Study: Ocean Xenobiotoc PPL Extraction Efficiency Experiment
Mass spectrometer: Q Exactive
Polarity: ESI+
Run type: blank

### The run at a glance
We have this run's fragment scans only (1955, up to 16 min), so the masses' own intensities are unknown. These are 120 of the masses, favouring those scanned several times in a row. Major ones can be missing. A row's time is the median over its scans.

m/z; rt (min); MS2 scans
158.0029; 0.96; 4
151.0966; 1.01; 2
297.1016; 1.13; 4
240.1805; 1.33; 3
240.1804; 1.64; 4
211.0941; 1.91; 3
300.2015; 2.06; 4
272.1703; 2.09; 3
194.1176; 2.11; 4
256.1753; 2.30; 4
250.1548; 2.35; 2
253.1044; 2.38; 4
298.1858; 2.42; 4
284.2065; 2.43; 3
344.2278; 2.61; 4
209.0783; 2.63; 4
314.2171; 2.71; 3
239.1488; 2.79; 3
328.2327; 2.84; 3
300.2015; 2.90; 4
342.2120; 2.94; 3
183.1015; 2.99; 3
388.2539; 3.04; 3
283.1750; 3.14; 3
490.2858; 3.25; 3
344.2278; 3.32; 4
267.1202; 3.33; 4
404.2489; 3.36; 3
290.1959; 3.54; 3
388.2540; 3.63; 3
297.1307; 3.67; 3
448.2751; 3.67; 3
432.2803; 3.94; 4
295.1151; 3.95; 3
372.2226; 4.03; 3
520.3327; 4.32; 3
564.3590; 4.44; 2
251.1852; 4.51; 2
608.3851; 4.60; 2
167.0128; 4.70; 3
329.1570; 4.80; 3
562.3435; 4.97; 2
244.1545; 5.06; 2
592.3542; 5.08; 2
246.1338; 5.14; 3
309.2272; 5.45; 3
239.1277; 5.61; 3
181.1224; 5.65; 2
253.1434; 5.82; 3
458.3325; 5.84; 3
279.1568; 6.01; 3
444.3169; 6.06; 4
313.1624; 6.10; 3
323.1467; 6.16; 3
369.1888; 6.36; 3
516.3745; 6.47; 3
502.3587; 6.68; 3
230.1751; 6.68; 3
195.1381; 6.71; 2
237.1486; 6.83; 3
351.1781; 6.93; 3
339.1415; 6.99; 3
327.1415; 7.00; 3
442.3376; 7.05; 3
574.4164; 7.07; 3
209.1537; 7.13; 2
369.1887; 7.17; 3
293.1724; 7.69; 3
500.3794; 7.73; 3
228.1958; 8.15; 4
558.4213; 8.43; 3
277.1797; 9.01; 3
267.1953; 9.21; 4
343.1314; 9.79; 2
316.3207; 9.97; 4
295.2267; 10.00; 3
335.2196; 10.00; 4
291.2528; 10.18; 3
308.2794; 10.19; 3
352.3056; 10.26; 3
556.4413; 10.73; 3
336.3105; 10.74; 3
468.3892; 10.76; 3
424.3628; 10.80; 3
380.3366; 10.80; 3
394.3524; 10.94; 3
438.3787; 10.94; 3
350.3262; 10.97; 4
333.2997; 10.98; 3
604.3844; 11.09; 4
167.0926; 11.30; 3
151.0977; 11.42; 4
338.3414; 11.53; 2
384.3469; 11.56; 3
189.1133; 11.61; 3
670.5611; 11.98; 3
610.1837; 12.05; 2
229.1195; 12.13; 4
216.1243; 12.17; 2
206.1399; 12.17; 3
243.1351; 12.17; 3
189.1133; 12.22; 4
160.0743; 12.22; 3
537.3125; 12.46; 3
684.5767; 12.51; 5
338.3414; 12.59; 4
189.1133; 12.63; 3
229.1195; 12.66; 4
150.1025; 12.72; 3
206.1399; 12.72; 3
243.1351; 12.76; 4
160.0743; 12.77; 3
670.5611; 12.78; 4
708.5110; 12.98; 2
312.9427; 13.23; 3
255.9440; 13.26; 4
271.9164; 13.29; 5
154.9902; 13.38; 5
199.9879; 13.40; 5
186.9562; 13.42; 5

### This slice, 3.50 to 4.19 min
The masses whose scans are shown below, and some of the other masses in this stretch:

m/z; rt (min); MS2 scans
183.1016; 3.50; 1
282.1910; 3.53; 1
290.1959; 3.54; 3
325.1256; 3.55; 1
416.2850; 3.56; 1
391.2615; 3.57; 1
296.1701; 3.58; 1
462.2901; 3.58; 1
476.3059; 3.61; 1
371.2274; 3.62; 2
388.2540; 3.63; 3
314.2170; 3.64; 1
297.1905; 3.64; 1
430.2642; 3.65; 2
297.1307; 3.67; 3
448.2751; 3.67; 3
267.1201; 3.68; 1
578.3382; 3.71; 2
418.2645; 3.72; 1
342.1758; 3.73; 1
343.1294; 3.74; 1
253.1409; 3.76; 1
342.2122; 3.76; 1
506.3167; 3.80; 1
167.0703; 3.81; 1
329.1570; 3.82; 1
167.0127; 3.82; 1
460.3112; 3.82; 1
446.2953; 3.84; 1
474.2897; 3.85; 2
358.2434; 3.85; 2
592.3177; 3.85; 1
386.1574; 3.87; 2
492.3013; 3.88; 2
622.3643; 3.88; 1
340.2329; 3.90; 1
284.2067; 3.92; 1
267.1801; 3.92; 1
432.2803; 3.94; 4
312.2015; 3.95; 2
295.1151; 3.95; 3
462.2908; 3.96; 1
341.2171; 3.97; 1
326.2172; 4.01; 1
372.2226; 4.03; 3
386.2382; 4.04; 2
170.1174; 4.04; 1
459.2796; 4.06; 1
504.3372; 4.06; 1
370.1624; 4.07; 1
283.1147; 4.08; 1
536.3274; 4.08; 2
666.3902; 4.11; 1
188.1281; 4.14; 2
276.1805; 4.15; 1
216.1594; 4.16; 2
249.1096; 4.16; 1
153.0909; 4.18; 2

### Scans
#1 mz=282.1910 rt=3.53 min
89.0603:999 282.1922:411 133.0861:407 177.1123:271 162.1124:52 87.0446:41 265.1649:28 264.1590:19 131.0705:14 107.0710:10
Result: [M+NH4]+ of C12H24O6, probably 18-Crown-6, C1COCCOCCOCCOCCOCCO1. Confidence 0.79.
Chance of each structure for C12H24O6 [M+NH4]+:
18-Crown-6, C1COCCOCCOCCOCCOCCO1, p=0.79
not listed, p=0.21
Peak formulas, by exact mass:
87.0446 C4H7O2+
89.0603 C4H9O2+
133.0861 C6H13O3+
162.1124 C7H16NO3+
177.1123 C8H17O4+
282.1922 precursor

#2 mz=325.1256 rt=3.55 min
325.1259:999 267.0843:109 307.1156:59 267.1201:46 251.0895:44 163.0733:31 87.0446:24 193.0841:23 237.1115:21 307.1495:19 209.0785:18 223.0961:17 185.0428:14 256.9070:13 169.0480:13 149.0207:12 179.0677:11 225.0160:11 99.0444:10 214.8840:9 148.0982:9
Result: Likely formula C14H22O7 ([M+Na]+, ion C14H22NaO7+). Confidence 0.87.
Peak formulas, by exact mass:
87.0446 C4H7O2+
99.0444 C5H7O2+
149.0207 C6H6NaO3+
163.0733 C8H12NaO2+
169.0480 C6H10NaO4+
179.0677 C8H12NaO3+
185.0428 C6H10NaO5+
193.0841 C9H14NaO3+
209.0785 C9H14NaO4+
251.0895 C11H16NaO5+ loss of C3H6O2
267.0843 C11H16NaO6+ loss of C3H6O
267.1201 C12H20NaO5+ loss of C2H2O2
307.1156 C14H20NaO6+ loss of H2O
325.1259 precursor

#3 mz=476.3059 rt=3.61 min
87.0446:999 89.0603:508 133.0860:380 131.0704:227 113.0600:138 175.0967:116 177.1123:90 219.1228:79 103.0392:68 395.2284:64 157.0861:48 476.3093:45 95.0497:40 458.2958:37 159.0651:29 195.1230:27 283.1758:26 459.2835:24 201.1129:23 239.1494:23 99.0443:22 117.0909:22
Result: [M+NH4]+ of C20H42O11; a weak lead is decaethylene glycol, OCCOCCOCCOCCOCCOCCOCCOCCOCCOCCO or something close to it. Confidence 0.69.
Chance of each structure for C20H42O11 [M+NH4]+:
decaethylene glycol, OCCOCCOCCOCCOCCOCCOCCOCCOCCOCCO, p=0.36
COC(COCCOCCOCCOCCOCCOCCOCCOCCO)OC, p=0.03
not listed, p=0.61
Peak formulas, by exact mass:
87.0446 C4H7O2+
89.0603 C4H9O2+
95.0497 C6H7O+
103.0392 C4H7O3+
113.0600 C6H9O2+
131.0704 C6H11O3+
133.0860 C6H13O3+
157.0861 C8H13O3+
175.0967 C8H15O4+
177.1123 C8H17O4+
219.1228 C10H19O5+
395.2284 C18H35O9+
476.3093 precursor

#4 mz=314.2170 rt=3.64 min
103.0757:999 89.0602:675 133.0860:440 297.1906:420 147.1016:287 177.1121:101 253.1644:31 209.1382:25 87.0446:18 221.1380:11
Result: [M+NH4]+ of C13H28O7, probably hexaethylene glycol monomethyl ether, COCCOCCOCCOCCOCCOCCO. Confidence 0.80.
Chance of each structure for C13H28O7 [M+NH4]+:
hexaethylene glycol monomethyl ether, COCCOCCOCCOCCOCCOCCO, p=0.80
not listed, p=0.20
Peak formulas, by exact mass:
89.0602 C4H9O2+
103.0757 C5H11O2+ (*CCOCCOC)
133.0860 C6H13O3+
147.1016 C7H15O3+ (*CCOCCOCCOC)
297.1906 C13H29O7+ loss of NH3

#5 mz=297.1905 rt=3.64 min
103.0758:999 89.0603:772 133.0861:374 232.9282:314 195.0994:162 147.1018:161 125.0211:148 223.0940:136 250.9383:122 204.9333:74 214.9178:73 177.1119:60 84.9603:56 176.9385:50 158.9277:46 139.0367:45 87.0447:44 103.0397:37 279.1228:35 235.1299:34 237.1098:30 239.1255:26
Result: Appears at about the same time as scan 4, and the two masses fit one molecule, C13H28O7, as [M+NH4]+ there and [M+H]+ here. Tentatively hexaethylene glycol monomethyl ether, COCCOCCOCCOCCOCCOCCO (C13H28O7, [M+H]+). Confidence 0.67.
Chance of each structure for C13H28O7 [M+H]+:
hexaethylene glycol monomethyl ether, COCCOCCOCCOCCOCCOCCO, p=0.67
not listed, p=0.33
Peak formulas, by exact mass:
87.0447 C4H7O2+
89.0603 C4H9O2+
103.0758 C5H11O2+
133.0861 C6H13O3+
147.1018 C7H15O3+
177.1119 C8H17O4+

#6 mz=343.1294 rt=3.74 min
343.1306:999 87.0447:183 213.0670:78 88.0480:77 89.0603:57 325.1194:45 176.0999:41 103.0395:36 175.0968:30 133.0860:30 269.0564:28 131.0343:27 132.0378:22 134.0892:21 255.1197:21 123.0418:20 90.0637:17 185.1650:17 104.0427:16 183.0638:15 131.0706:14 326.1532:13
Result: Losses from the precursor: H2O to 325.1194. Low-mass fragments fit 133.0860 C6H13O3+, 131.0706 C6H11O3+, 131.0343 C5H7O4+, 103.0395 C4H7O3+, 89.0603 C4H9O2+, 87.0447 C4H7O2+. Commonly read as 133.0860 (polyethylene glycol unit), 89.0603 (polyethylene glycol unit), though other structures fit. Formula: undetermined. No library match.

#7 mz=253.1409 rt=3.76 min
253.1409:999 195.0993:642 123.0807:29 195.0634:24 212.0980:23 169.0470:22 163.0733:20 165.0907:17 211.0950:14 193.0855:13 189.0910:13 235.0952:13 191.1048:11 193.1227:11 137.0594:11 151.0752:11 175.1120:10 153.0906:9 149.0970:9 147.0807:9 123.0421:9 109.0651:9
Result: Likely formula C12H22O4 ([M+Na]+, ion C12H22NaO4+). Confidence 0.71.
Peak formulas, by exact mass:
195.0993 C9H16NaO3+ loss of C3H6O
253.1409 precursor

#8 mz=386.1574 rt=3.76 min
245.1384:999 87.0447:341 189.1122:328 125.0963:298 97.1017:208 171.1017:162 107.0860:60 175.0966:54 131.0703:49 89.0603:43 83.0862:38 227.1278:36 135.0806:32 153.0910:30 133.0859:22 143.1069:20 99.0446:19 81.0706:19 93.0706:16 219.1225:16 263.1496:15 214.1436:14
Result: Losses from the precursor: C2H8NO4P to 245.1384. Low-mass fragments fit 125.0963 C8H13O+, 107.0860 C8H11+, 97.1017 C7H13+, 87.0447 C4H7O2+. Candidate ion formulas, none certain: C19H25NNaO6+ 0.16. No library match.

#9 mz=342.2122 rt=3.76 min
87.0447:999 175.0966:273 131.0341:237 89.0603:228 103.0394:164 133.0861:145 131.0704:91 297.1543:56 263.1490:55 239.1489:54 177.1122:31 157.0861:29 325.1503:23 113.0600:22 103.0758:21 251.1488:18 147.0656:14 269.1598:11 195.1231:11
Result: Likely formula C14H28O8 ([M+NH4]+, ion C14H32NO8+). Confidence 0.90.
Chance of each structure for C14H28O8 [M+NH4]+:
CCOC(=O)COCCOCCOCCOCCOCCO, p=0.06
formylmethyl hexaethylene glycol, O=CCOCCOCCOCCOCCOCCOCCO, p=0.06
not listed, p=0.88
Peak formulas, by exact mass:
87.0447 C4H7O2+
89.0603 C4H9O2+
103.0394 C4H7O3+
131.0341 C5H7O4+
131.0704 C6H11O3+
133.0861 C6H13O3+
175.0966 C8H15O4+
239.1489 C10H23O6+
263.1490 C12H23O6+
297.1543 C12H25O8+ loss of C2H7N

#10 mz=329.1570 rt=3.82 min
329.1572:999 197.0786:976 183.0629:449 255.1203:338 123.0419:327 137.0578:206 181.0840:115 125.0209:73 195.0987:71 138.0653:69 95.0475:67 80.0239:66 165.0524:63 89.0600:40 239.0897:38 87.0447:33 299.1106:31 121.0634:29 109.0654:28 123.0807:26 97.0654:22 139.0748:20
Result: Likely formula C14H26O7 ([M+Na]+, ion C14H26NaO7+). Confidence 0.81.
Peak formulas, by exact mass:
89.0600 C4H9O2+
95.0475 C4H8NaO+
123.0419 C5H8NaO2+
125.0209 C4H6NaO3+
137.0578 C6H10NaO2+
165.0524 C7H10NaO3+
181.0840 C8H14NaO3+
183.0629 C7H12NaO4+
197.0786 C8H14NaO4+
255.1203 C11H20NaO5+ loss of C3H6O2
329.1572 precursor

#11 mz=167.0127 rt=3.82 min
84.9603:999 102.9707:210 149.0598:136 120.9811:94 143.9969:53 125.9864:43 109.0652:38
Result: Reads as inorganic or metal-containing ion. Confidence 0.80.

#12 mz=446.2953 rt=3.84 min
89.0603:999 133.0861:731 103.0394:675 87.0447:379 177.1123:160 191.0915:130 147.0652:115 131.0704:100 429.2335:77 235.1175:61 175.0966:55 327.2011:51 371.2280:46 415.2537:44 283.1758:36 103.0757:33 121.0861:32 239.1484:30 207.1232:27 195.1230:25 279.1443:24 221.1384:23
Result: Likely formula C19H40O10 ([M+NH4]+, ion C19H44NO10+). Confidence 0.84.
Chance of each structure for C19H40O10 [M+NH4]+:
nonaethylene glycol monomethyl ether, COCCOCCOCCOCCOCCOCCOCCOCCOCCO, p=0.46
not listed, p=0.54
Peak formulas, by exact mass:
87.0447 C4H7O2+
89.0603 C4H9O2+
103.0394 C4H7O3+
131.0704 C6H11O3+
133.0861 C6H13O3+
147.0652 C6H11O4+
175.0966 C8H15O4+
177.1123 C8H17O4+
191.0915 C8H15O5+
235.1175 C10H19O6+
327.2011 C14H31O8+
371.2280 C16H35O9+ loss of C3H9NO
415.2537 C18H39O10+ loss of CH5N

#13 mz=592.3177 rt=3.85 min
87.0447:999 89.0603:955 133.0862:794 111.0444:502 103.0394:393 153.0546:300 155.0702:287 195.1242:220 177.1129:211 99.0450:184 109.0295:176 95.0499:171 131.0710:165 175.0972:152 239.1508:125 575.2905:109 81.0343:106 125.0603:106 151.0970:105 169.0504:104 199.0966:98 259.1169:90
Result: Low-mass fragments fit 151.0970 C6H15O4+, 133.0862 C6H13O3+, 131.0710 C6H11O3+, 125.0603 C7H9O2+, 111.0444 C6H7O2+, 103.0394 C4H7O3+, 99.0450 C5H7O2+, 95.0499 C6H7O+, 89.0603 C4H9O2+, 87.0447 C4H7O2+, 81.0343 C5H5O+. Commonly read as 133.0862 (polyethylene glycol unit), 89.0603 (polyethylene glycol unit), though other structures fit. Formula: undetermined. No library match.

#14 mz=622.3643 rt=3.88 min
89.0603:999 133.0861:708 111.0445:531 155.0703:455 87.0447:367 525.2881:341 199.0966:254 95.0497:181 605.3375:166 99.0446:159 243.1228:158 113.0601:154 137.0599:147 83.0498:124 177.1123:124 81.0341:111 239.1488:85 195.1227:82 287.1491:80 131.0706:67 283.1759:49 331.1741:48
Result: Candidate ion formulas, none certain: C26H56NO15+ 0.67. Top candidate: [M+NH4]+ of C26H52O15. Assuming C26H56NO15+: fragment formulas: 605.3375 C26H53O15+, 287.1491 C14H23O6+, 283.1759 C12H27O7+, 243.1228 C12H19O5+, 239.1488 C10H23O6+, 199.0966 C10H15O4+, 195.1227 C8H19O5+, 177.1123 C8H17O4+, 155.0703 C8H11O3+, 137.0599 C8H9O2+, 133.0861 C6H13O3+, 131.0706 C6H11O3+, 113.0601 C6H9O2+, 111.0445 C6H7O2+, 99.0446 C5H7O2+, 95.0497 C6H7O+, 89.0603 C4H9O2+, 87.0447 C4H7O2+, 83.0498 C5H7O+, 81.0341 C5H5O+. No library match.

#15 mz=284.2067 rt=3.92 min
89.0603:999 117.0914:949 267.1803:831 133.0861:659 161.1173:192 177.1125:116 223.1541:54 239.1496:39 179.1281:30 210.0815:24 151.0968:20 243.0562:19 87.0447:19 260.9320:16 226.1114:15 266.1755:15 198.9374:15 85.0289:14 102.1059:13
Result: Tentatively 3,6,9,12,15-Pentaoxaheptadecan-1-ol, CCOCCOCCOCCOCCOCCO (C12H26O6, [M+NH4]+). Confidence 0.60.
Chance of each structure for C12H26O6 [M+NH4]+:
3,6,9,12,15-Pentaoxaheptadecan-1-ol, CCOCCOCCOCCOCCOCCO, p=0.60
not listed, p=0.40
Peak formulas, by exact mass:
89.0603 C4H9O2+
117.0914 C6H13O2+
133.0861 C6H13O3+
223.1541 C10H23O5+ loss of C2H7NO
267.1803 C12H27O6+ loss of NH3

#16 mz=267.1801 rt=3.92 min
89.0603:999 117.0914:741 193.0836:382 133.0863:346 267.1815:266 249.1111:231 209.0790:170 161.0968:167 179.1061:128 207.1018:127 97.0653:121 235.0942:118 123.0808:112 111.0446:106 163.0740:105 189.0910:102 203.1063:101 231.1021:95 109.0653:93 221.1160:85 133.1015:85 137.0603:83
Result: Appears at about the same time as scan 15, and together they fit one molecule, C12H26O6, as [M+NH4]+ there and [M+H]+ here. So this ion is probably C12H27O6+.
Chance of each structure for C12H26O6 [M+H]+:
2,5,8,11,14,17-Hexaoxaoctadecane, COCCOCCOCCOCCOCCOC, p=0.20
3,6,9,12,15-Pentaoxaheptadecan-1-ol, CCOCCOCCOCCOCCOCCO, p=0.03
not listed, p=0.77
Peak formulas, by exact mass:
89.0603 C4H9O2+
97.0653 C6H9O+
109.0653 C7H9O+
111.0446 C6H7O2+
117.0914 C6H13O2+
133.0863 C6H13O3+
133.1015 C10H13+
137.0603 C8H9O2+
267.1815 precursor

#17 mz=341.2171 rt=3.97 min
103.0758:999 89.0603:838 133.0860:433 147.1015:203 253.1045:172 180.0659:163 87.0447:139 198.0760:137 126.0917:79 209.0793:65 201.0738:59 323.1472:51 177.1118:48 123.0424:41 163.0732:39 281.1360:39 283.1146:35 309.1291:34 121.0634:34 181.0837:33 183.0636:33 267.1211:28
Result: Tentatively COCCOCCOCCOCCOCCOCCOCCO (C15H32O8, [M+H]+). Confidence 0.65.
Chance of each structure for C15H32O8 [M+H]+:
COCCOCCOCCOCCOCCOCCOCCO, p=0.65
not listed, p=0.35
Peak formulas, by exact mass:
87.0447 C4H7O2+
89.0603 C4H9O2+
103.0758 C5H11O2+
133.0860 C6H13O3+
147.1015 C7H15O3+
177.1118 C8H17O4+

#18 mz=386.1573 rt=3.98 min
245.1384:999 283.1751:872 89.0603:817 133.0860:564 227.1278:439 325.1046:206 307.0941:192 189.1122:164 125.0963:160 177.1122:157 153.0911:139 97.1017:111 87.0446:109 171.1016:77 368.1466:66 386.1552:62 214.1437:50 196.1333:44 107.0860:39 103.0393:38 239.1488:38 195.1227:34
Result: Losses from the precursor: C2H8NO4P to 245.1384. Low-mass fragments fit 133.0860 C6H13O3+, 125.0963 C8H13O+, 97.1017 C7H13+, 89.0603 C4H9O2+, 87.0446 C4H7O2+. Commonly read as 133.0860 (polyethylene glycol unit), 89.0603 (polyethylene glycol unit), though other structures fit. Candidate ion formulas, none certain: C14H29NO9P+ 0.41. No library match.

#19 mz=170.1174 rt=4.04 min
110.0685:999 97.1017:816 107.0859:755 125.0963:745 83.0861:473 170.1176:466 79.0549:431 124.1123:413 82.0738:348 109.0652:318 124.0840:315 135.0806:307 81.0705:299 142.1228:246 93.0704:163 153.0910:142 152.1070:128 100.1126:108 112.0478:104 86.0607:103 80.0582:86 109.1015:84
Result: Composition C9H16NO2+; not identified further. Confidence 1.00.
Chance of each structure for C9H17NO3 [M+H-H2O]+:
9-amino-9-oxononanoic acid, NC(=O)CCCCCCCC(=O)O, p=0.10
not listed, p=0.90
Peak formulas, by exact mass:
79.0549 C6H7+ loss of C3H9NO2
81.0705 C6H9+ loss of C3H7NO2
83.0861 C6H11+ loss of C3H5NO2
86.0607 C4H8NO+ loss of C5H8O
93.0704 C7H9+ loss of C2H7NO2
97.1017 C7H13+ loss of C2H3NO2
100.1126 C6H14N+ loss of C3H2O2
107.0859 C8H11+ loss of CH5NO2
109.0652 C7H9O+ loss of C2H7NO
109.1015 C8H13+ loss of CH3NO2
124.1123 C8H14N+ loss of CH2O2
125.0963 C8H13O+ loss of CH3NO
135.0806 C9H11O+ loss of H2O + NH3
142.1228 C8H16NO+ loss of CO
152.1070 C9H14NO+ loss of H2O
153.0910 C9H13O2+ loss of NH3
170.1176 precursor

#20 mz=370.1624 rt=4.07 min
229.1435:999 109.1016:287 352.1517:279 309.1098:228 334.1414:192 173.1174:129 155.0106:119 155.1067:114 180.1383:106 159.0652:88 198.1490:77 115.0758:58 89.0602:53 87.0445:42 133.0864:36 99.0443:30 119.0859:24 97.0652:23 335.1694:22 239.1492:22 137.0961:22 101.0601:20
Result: Likely formula C14H28NO8P ([M+H]+, ion C14H29NO8P+). Confidence 0.95.
Peak formulas, by exact mass:
87.0445 C4H7O2+
89.0602 C4H9O2+
109.1016 C8H13+
115.0758 C6H11O2+
155.0106 C3H8O5P+
155.1067 C9H15O2+
159.0652 C7H11O4+
173.1174 C9H17O3+
180.1383 C11H18NO+
198.1490 C11H20NO2+
229.1435 C12H21O4+
309.1098 C12H22O7P+ loss of C2H7NO
334.1414 C14H25NO6P+ loss of 2 H2O
352.1517 C14H27NO7P+ loss of H2O

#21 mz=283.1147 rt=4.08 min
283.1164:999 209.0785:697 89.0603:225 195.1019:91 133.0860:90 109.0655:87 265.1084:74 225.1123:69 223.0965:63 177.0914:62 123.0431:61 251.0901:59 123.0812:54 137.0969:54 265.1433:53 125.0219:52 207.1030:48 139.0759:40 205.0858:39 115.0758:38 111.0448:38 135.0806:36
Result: Ion formula probably C12H20NaO6+. Confidence 0.87.
Chance of each structure for C12H20O6 [M+Na]+:
1,2,3-tripropanoylglycerol, CCC(=O)OCC(COC(=O)CC)OC(=O)CC, p=0.46
1-[2,3-bis(2-oxopropoxy)propoxy]propan-2-one, CC(=O)COCC(COCC(C)=O)OCC(C)=O, p=0.11
not listed, p=0.43
Peak formulas, by exact mass:
89.0603 C4H9O2+
109.0655 C7H9O+
111.0448 C6H7O2+
115.0758 C6H11O2+
125.0219 C4H6NaO3+
133.0860 C6H13O3+
135.0806 C9H11O+
137.0969 C9H13O+
139.0759 C8H11O2+
177.0914 C11H13O2+
195.1019 C11H15O3+
205.0858 C12H13O3+
207.1030 C12H15O3+
209.0785 C9H14NaO4+ loss of C3H6O2
223.0965 C12H15O4+
225.1123 C12H17O4+
251.0901 C11H16NaO5+ loss of CH4O
283.1164 precursor

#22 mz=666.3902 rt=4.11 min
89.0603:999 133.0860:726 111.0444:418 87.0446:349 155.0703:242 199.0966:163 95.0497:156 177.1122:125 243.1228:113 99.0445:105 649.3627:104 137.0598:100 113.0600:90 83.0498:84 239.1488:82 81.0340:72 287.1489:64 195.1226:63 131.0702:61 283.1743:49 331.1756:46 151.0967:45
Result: Candidate ion formulas, none certain: C28H60NO16+ 0.63. Top candidate: [M+NH4]+ of C28H56O16. Assuming C28H60NO16+: peaks explained: 331.1756 C16H27O7+, 287.1489 C14H23O6+, 243.1228 C12H19O5+, 239.1488 C10H23O6+, 199.0966 C10H15O4+, 195.1226 C8H19O5+, 177.1122 C8H17O4+, 155.0703 C8H11O3+, 151.0967 C6H15O4+, 137.0598 C8H9O2+, 133.0860 C6H13O3+, 131.0702 C6H11O3+, 113.0600 C6H9O2+, 111.0444 C6H7O2+, 99.0445 C5H7O2+, 95.0497 C6H7O+, 89.0603 C4H9O2+, 87.0446 C4H7O2+, 83.0498 C5H7O+, 81.0340 C5H5O+. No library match. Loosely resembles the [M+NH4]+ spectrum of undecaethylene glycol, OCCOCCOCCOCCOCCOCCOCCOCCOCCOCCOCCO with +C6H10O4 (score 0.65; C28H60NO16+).

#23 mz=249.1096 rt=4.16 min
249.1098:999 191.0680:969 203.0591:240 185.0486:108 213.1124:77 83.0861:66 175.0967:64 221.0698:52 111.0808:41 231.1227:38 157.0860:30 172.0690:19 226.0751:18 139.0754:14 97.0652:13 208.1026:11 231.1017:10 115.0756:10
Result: Likely formula C12H18O4 ([M+Na]+, ion C12H18NaO4+). Confidence 0.84.
Peak formulas, by exact mass:
83.0861 C6H11+
111.0808 C7H11O+
175.0967 C8H15O4+ loss of C4H3Na
191.0680 C9H12NaO3+ loss of C3H6O
213.1124 C11H17O4+ loss of CHNa
249.1098 precursor

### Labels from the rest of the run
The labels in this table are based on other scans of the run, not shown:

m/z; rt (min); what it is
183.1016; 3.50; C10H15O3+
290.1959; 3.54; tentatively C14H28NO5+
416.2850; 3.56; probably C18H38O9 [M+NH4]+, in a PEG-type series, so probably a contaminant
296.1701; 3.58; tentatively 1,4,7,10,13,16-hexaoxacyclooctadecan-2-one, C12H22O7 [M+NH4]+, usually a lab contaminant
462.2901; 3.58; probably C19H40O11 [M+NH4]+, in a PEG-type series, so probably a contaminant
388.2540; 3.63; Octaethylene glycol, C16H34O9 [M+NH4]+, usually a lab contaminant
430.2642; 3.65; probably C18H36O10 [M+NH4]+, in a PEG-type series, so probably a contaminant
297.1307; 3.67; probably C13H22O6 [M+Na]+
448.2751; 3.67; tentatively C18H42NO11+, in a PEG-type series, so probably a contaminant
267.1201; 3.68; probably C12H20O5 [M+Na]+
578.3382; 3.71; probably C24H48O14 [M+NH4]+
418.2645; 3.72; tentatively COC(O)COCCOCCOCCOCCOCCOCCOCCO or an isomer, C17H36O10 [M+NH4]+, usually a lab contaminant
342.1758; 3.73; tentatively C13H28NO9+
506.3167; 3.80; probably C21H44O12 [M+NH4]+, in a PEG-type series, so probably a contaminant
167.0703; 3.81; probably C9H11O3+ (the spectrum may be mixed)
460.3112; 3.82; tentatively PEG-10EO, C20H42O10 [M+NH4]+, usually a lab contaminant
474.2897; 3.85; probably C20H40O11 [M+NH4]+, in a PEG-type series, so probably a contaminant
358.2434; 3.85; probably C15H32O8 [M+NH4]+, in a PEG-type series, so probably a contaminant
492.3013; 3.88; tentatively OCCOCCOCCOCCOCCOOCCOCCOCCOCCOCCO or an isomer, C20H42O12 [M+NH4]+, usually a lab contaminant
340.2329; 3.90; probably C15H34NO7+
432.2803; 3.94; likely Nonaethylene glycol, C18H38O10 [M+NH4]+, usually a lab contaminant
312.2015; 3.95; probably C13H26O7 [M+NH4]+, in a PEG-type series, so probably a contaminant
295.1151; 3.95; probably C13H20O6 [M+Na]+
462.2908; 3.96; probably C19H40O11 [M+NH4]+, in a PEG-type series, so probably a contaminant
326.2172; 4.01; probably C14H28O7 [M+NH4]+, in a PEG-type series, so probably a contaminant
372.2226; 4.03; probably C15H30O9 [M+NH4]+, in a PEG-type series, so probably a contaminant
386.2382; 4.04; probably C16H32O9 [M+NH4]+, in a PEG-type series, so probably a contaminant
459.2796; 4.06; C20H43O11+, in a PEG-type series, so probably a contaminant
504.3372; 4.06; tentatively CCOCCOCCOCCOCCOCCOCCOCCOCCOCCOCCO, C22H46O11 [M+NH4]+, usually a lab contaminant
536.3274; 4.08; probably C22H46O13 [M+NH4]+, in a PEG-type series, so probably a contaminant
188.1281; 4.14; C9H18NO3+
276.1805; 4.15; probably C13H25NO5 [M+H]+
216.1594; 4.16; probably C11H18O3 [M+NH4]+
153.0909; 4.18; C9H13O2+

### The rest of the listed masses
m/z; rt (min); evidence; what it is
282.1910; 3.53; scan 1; likely 18-Crown-6, C12H24O6 [M+NH4]+, usually a lab contaminant
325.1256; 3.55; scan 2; probably C14H22O7 [M+Na]+
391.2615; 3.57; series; probably an ethoxylated polymer, one of a series with steps of C2H4O
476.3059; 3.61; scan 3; tentatively decaethylene glycol or an isomer, C20H42O11 [M+NH4]+, usually a lab contaminant
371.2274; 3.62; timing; probably [M+H]+ of the molecule that gives 388.2540 (Octaethylene glycol), usually a lab contaminant
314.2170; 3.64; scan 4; likely hexaethylene glycol monomethyl ether, C13H28O7 [M+NH4]+, usually a lab contaminant
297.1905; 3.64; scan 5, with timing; probably [M+H]+ of the molecule that gives 314.2170 (likely hexaethylene glycol monomethyl ether), usually a lab contaminant
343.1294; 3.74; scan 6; no label
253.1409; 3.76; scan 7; probably C12H22O4 [M+Na]+
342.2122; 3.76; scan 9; probably C14H28O8 [M+NH4]+, in a PEG-type series, so probably a contaminant
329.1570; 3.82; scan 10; probably C14H26O7 [M+Na]+
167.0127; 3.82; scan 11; probably an inorganic or metal-containing ion
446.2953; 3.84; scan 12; probably C19H40O10 [M+NH4]+, in a PEG-type series, so probably a contaminant
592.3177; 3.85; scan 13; no label
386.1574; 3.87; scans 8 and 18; no label
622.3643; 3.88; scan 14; no label
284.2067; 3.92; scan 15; tentatively 3,6,9,12,15-Pentaoxaheptadecan-1-ol, C12H26O6 [M+NH4]+, usually a lab contaminant
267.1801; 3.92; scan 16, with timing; probably [M+H]+ of the molecule that gives 284.2067 (tentatively 3,6,9,12,15-Pentaoxaheptadecan-1-ol), usually a lab contaminant
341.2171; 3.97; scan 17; tentatively COCCOCCOCCOCCOCCOCCOCCO, C15H32O8 [M+H]+, usually a lab contaminant
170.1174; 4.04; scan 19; C9H16NO2+
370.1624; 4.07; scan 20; probably C14H28NO8P [M+H]+
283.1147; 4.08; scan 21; tentatively C12H20NaO6+
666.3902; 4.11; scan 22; no label
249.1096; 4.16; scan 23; probably C12H18O4 [M+Na]+

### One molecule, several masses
- At 3.63 min, 2 masses probably come from one molecule, Octaethylene glycol (C16H34O9), usually a lab contaminant: 388.2540 [M+NH4]+ and 371.2274 [M+H]+.
- At 3.64 min, 2 masses probably come from one molecule, likely hexaethylene glycol monomethyl ether (C13H28O7), usually a lab contaminant: 314.2170 [M+NH4]+ and 297.1905 [M+H]+.
- At 3.92 min, 2 masses probably come from one molecule, tentatively 3,6,9,12,15-Pentaoxaheptadecan-1-ol (C12H26O6), usually a lab contaminant: 284.2067 [M+NH4]+ and 267.1801 [M+H]+.